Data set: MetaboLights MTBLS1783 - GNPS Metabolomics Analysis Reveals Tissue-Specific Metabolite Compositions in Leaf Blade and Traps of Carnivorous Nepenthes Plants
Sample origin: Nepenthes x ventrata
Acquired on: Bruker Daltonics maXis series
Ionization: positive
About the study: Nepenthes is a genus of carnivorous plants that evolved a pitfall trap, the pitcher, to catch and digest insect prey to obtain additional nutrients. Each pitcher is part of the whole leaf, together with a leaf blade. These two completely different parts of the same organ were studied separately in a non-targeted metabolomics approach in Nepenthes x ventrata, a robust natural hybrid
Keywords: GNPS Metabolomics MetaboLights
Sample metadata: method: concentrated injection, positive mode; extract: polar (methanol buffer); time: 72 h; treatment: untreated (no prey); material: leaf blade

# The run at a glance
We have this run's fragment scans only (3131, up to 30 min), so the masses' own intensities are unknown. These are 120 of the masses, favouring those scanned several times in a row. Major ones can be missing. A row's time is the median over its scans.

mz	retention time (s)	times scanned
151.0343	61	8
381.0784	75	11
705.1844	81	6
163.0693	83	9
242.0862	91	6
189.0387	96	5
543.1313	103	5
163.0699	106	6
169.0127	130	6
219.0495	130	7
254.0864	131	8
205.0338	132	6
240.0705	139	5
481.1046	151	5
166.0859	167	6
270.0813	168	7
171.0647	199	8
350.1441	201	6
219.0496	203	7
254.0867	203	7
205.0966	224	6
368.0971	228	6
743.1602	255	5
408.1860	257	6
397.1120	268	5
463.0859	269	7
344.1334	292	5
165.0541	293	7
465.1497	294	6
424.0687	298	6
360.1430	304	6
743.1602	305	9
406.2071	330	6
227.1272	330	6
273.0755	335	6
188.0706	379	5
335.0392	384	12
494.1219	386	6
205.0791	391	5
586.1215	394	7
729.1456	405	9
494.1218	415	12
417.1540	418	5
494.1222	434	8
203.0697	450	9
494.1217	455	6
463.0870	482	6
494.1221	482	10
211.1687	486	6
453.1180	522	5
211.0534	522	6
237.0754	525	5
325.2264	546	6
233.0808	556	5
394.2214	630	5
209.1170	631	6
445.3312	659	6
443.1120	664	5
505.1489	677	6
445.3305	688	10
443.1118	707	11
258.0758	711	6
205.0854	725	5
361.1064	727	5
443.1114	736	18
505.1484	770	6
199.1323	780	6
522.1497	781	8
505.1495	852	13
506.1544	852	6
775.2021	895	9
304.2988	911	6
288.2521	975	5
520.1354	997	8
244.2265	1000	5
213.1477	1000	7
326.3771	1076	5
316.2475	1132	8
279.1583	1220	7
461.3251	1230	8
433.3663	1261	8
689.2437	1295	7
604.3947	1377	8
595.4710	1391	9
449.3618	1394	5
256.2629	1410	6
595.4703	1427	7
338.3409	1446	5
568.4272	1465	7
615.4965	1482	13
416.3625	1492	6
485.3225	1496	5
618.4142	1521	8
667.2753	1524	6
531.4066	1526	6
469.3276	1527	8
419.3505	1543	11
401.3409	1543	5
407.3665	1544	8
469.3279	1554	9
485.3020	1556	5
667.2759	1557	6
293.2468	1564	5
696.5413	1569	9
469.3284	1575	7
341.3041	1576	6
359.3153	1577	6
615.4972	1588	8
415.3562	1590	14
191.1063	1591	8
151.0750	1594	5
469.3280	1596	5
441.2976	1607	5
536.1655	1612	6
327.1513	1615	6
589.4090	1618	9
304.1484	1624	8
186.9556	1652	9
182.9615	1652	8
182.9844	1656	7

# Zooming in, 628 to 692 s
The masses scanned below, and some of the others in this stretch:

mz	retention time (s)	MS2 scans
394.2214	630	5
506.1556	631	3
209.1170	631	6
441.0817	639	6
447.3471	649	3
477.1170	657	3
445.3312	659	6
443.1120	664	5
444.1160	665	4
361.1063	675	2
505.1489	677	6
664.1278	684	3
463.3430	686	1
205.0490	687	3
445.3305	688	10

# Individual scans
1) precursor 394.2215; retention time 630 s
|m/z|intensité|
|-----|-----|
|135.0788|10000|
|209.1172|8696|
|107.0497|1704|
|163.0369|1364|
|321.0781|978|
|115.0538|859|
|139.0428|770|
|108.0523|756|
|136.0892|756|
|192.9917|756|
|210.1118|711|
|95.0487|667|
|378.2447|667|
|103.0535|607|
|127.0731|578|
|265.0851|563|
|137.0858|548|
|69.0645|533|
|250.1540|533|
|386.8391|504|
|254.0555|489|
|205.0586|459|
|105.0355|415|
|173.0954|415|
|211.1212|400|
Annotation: Ion formula C21H32NO6+; adduct and structure open. A better scan would help confirm this. Some main peaks are unassigned, so the spectrum may be mixed.

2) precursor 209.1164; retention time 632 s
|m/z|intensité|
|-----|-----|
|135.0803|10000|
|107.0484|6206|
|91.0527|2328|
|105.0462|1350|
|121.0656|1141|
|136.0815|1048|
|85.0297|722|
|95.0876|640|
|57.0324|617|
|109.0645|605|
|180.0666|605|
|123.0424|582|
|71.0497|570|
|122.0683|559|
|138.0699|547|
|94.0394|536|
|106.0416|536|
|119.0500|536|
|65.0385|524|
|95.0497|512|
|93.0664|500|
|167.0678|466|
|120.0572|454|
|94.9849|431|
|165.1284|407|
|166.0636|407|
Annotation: Likely formula C12H16O3 ([M+H]+, ion C12H17O3+). A better scan would help confirm this. Confidence 0.77.
Peak assignments:
57.0324 C3H5O+ (C9H12O2 lost)
65.0385 C5H5+ (C7H12O3 lost)
71.0497 C4H7O+ (C8H10O2 lost)
95.0497 C6H7O+ (C6H10O2 lost)
107.0484 C7H7O+ (C5H10O2 lost)
109.0645 C7H9O+ (C5H8O2 lost)
135.0803 C9H11O+ (C3H6O2 lost)

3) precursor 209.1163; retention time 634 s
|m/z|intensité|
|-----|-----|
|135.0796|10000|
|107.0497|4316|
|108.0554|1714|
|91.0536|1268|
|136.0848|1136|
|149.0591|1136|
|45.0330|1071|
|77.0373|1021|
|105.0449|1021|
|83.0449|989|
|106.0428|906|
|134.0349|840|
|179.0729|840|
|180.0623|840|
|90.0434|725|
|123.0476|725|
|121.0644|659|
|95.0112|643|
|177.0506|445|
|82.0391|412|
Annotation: Likely formula C12H16O3 ([M+H]+, ion C12H17O3+). A better scan would help confirm this. Confidence 0.77.
Peak assignments:
45.0330 C2H5O+ (C10H12O2 lost)
91.0536 C7H7+ (C5H10O3 lost)
107.0497 C7H7O+ (C5H10O2 lost)
121.0644 C8H9O+ (C4H8O2 lost)
135.0796 C9H11O+ (C3H6O2 lost)
149.0591 C9H9O2+ (C3H8O lost)

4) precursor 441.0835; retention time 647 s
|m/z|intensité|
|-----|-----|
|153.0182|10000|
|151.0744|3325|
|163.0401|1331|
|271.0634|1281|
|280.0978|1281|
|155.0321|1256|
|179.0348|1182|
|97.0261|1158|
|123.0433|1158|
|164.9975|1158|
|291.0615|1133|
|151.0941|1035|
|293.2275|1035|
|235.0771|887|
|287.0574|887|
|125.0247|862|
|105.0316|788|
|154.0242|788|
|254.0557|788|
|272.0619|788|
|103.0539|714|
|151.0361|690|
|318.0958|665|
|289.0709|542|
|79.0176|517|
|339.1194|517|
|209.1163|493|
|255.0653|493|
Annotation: Low-mass fragments fit 103.0539 C8H7+, 79.0176 C5H3O+. No confident formula. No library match.

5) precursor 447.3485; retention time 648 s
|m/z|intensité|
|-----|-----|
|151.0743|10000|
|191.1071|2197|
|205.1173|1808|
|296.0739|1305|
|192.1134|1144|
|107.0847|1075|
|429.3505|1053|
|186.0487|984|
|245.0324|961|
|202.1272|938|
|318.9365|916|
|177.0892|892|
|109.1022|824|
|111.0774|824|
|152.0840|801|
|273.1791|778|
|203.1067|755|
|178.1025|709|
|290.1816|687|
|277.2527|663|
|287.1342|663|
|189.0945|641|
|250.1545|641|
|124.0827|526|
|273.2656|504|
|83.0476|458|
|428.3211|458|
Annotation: Ion formula C28H47O4+; adduct and structure open. A better scan would help confirm this. Confidence 0.94.
Peak assignments:
107.0847 C8H11+
151.0743 C9H11O2+
191.1071 C12H15O2+
192.1134 C12H16O2+•
203.1067 C13H15O2+
277.2527 C19H33O+ (C9H14O3 lost)
Chance of each structure for C28H46O4 [M+H]+:
13'-Carboxy-gamma-tocopherol, Cc1c(O)cc2c(c1C)OC(C)(CCCC(C)CCCC(C)CCCC(C)C(=O)O)CC2 (0.13)
something else (0.87)

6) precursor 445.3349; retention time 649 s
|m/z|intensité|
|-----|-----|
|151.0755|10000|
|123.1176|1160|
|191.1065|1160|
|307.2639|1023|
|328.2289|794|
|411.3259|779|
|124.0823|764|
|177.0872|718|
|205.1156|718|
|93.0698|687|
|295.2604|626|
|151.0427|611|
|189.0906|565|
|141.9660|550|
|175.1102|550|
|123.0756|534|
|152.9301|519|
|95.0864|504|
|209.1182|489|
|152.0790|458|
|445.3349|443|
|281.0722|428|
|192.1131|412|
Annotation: Low-mass fragments fit 151.0755 C9H11O2+, 93.0698 C7H9+. No confident formula. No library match.

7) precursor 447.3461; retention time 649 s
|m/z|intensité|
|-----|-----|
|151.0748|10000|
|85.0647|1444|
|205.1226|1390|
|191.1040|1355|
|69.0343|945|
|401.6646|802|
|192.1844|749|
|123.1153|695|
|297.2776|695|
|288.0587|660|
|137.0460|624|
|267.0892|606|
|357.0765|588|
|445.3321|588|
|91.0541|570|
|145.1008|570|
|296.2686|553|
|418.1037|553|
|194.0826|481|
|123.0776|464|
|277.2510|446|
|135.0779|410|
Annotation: Ion formula probably C28H47O4+. Confidence 0.89.
Peak assignments:
85.0647 C5H9O+
91.0541 C7H7+
145.1008 C11H13+
151.0748 C9H11O2+
205.1226 C13H17O2+
277.2510 C19H33O+ (C9H14O3 lost)
297.2776 C19H37O2+ (C9H10O2 lost)
Chance of each structure for C28H46O4 [M+H]+:
13'-Carboxy-gamma-tocopherol, Cc1c(O)cc2c(c1C)OC(C)(CCCC(C)CCCC(C)CCCC(C)C(=O)O)CC2 (0.17)
something else (0.83)

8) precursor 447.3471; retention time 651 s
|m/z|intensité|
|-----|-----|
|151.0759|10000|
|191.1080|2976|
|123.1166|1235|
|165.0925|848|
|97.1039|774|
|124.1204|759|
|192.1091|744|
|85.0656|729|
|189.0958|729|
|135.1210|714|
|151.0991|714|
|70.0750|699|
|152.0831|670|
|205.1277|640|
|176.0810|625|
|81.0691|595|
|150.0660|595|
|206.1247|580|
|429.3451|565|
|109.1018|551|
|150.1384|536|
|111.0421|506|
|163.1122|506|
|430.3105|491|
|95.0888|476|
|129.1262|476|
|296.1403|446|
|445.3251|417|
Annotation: Ion formula C28H47O4+; adduct and structure open. A better scan would help confirm this.

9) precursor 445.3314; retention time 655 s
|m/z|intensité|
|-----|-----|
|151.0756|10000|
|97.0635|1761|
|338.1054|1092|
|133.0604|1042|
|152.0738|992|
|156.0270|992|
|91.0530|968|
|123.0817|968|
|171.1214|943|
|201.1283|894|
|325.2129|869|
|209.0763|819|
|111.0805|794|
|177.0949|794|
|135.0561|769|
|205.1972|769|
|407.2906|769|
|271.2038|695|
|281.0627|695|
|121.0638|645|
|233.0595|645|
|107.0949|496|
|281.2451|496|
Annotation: Ion formula probably C28H45O4+. A better scan would help confirm this. Confidence 0.85.
Peak assignments:
91.0530 C7H7+
97.0635 C6H9O+
111.0805 C7H11O+
121.0638 C8H9O+
151.0756 C9H11O2+
271.2038 C19H27O+ (C9H18O3 lost)
281.2451 C18H33O2+ (C10H12O2 lost)

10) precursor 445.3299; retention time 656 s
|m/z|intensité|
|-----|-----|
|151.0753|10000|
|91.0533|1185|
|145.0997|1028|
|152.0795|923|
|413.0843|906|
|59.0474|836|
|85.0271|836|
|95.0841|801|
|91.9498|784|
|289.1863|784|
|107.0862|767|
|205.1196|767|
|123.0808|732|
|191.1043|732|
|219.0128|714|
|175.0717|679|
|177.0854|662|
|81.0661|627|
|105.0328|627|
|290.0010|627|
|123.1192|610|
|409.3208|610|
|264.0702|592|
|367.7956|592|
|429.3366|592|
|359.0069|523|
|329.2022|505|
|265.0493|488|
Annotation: Ion formula probably C28H45O4+. Confidence 0.85.
Peak assignments:
91.0533 C7H7+
105.0328 C7H5O+
123.0808 C8H11O+
151.0753 C9H11O2+

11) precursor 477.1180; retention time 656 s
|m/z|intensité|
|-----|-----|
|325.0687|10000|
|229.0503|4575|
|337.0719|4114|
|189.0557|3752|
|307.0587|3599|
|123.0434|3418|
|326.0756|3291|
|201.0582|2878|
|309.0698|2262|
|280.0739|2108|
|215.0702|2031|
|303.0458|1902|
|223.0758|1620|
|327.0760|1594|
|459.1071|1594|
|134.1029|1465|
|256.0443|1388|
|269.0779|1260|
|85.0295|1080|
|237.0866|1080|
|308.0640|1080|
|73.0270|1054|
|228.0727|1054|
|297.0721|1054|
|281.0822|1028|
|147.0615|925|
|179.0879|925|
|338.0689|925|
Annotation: Precursor loses H2O to 459.1071. No confident formula. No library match.

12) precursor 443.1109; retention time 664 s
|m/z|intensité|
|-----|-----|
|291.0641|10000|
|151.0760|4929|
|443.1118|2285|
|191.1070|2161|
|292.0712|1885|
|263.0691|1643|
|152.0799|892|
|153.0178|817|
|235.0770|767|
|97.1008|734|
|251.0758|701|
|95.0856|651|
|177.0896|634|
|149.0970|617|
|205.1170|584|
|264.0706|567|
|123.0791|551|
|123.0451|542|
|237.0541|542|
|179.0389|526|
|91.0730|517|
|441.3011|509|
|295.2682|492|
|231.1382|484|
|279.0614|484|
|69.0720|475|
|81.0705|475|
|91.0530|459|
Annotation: Low-mass fragments fit 97.1008 C7H13+, 95.0856 C7H11+. No confident formula. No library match.

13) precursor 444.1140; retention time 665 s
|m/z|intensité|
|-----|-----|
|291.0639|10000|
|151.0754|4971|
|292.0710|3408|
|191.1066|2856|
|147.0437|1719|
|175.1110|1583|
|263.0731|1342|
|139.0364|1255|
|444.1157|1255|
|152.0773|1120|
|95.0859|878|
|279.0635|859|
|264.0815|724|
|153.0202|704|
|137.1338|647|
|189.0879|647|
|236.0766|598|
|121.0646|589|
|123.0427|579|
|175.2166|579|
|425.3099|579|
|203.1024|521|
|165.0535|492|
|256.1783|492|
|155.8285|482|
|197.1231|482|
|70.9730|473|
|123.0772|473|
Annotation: Low-mass fragments fit 121.0646 C8H9O+, 95.0859 C7H11+. No confident formula. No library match.

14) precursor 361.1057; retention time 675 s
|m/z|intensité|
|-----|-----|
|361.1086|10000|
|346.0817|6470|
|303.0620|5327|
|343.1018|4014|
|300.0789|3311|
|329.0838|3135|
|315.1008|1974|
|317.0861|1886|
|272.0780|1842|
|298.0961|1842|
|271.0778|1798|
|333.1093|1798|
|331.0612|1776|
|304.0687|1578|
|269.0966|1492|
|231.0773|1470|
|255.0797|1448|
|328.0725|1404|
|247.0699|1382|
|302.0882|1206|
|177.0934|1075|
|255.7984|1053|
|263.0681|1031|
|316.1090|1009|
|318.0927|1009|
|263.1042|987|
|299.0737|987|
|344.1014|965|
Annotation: Precursor loses CO to 333.1093, CH2O2 to 315.1008. No confident formula. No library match.

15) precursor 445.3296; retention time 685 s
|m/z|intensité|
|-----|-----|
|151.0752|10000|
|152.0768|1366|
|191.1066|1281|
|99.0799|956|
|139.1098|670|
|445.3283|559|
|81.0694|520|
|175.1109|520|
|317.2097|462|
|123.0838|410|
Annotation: Ion formula C28H45O4+; adduct and structure open. Confidence 0.95.
Peak assignments:
81.0694 C6H9+
99.0799 C6H11O+
151.0752 C9H11O2+
175.1109 C12H15O+
191.1066 C12H15O2+
317.2097 C20H29O3+ (C8H16O lost)
445.3283 C28H45O4+ precursor

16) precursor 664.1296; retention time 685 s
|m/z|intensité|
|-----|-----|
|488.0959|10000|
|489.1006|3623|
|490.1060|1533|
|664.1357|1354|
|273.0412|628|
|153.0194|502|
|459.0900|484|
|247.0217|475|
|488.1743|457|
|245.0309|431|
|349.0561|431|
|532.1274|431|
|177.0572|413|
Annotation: Ion formula probably C32H26NO15+. Confidence 0.67.
Peak assignments:
247.0217 C12H7O6+
459.0900 C22H19O11+
488.0959 C26H18NO9+ (C6H8O6 lost)

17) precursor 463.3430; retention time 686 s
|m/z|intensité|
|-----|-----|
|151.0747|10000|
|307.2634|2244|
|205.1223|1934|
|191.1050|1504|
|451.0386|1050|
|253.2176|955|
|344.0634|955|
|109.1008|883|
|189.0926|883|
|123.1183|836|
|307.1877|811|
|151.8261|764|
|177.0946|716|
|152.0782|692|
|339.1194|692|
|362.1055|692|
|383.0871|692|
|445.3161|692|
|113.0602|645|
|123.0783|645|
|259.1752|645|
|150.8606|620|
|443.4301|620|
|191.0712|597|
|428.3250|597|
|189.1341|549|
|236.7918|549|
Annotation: Ion formula probably C28H47O5+. Another ion of the same compound would help confirm this. Confidence 0.62.
Peak assignments:
109.1008 C8H13+
113.0602 C6H9O2+
151.0747 C9H11O2+
191.1050 C12H15O2+
205.1223 C13H17O2+
307.1877 C18H27O4+ (C10H20O lost)
307.2634 C20H35O2+ (C8H12O3 lost)

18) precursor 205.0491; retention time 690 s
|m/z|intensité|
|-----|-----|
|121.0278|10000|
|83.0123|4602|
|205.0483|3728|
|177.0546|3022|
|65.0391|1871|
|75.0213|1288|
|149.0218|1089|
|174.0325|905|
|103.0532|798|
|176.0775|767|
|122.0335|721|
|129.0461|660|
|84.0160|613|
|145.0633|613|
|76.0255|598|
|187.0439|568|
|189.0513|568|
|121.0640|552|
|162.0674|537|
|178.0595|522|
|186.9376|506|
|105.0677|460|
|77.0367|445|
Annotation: Likely formula C11H8O4 ([M+H]+, ion C11H9O4+). A better scan would help confirm this. Confidence 0.81.
Peak assignments:
65.0391 C5H5+ (C6H4O4 lost)
83.0123 C4H3O2+ (C7H6O2 lost)
103.0532 C8H7+ (C3H2O4 lost)
121.0278 C7H5O2+ (C4H4O2 lost)
121.0640 C8H9O+ (C3O3 lost)
177.0546 C10H9O3+ (CO lost)
205.0483 C11H9O4+ precursor
Chance of each structure for C11H8O4 [M+H]+:
CC(=O)c1c(O)c2ccccc2oc1=O (0.19)
3-(furan-2-yl)-1-(3-hydroxyfuran-2-yl)prop-2-en-1-one, O=C(C=Cc1ccco1)c1occc1O (0.09)
4,7-dihydroxy-3-methylnaphthalene-1,2-dione, CC1=C(O)c2ccc(O)cc2C(=O)C1=O (0.09)
something else (0.63)

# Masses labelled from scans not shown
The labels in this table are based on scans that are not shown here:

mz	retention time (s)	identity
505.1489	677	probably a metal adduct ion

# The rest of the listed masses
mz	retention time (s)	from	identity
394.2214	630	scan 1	probably C21H32NO6+ (the spectrum may be mixed)
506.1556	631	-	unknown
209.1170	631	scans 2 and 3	probably C12H16O3 [M+H]+
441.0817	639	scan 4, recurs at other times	unknown (perhaps background, or a peak's tail)
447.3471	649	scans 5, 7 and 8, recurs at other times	probably C28H47O4+ (perhaps background, or a peak's tail)
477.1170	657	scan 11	unknown
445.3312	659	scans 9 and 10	tentatively C28H45O4+
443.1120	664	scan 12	unknown
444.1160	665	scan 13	unknown
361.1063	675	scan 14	unknown
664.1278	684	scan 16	tentatively C32H26NO15+
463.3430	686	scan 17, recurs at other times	tentatively C28H47O5+ (perhaps background, or a peak's tail)
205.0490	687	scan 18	probably C11H8O4 [M+H]+
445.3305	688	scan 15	C28H45O4+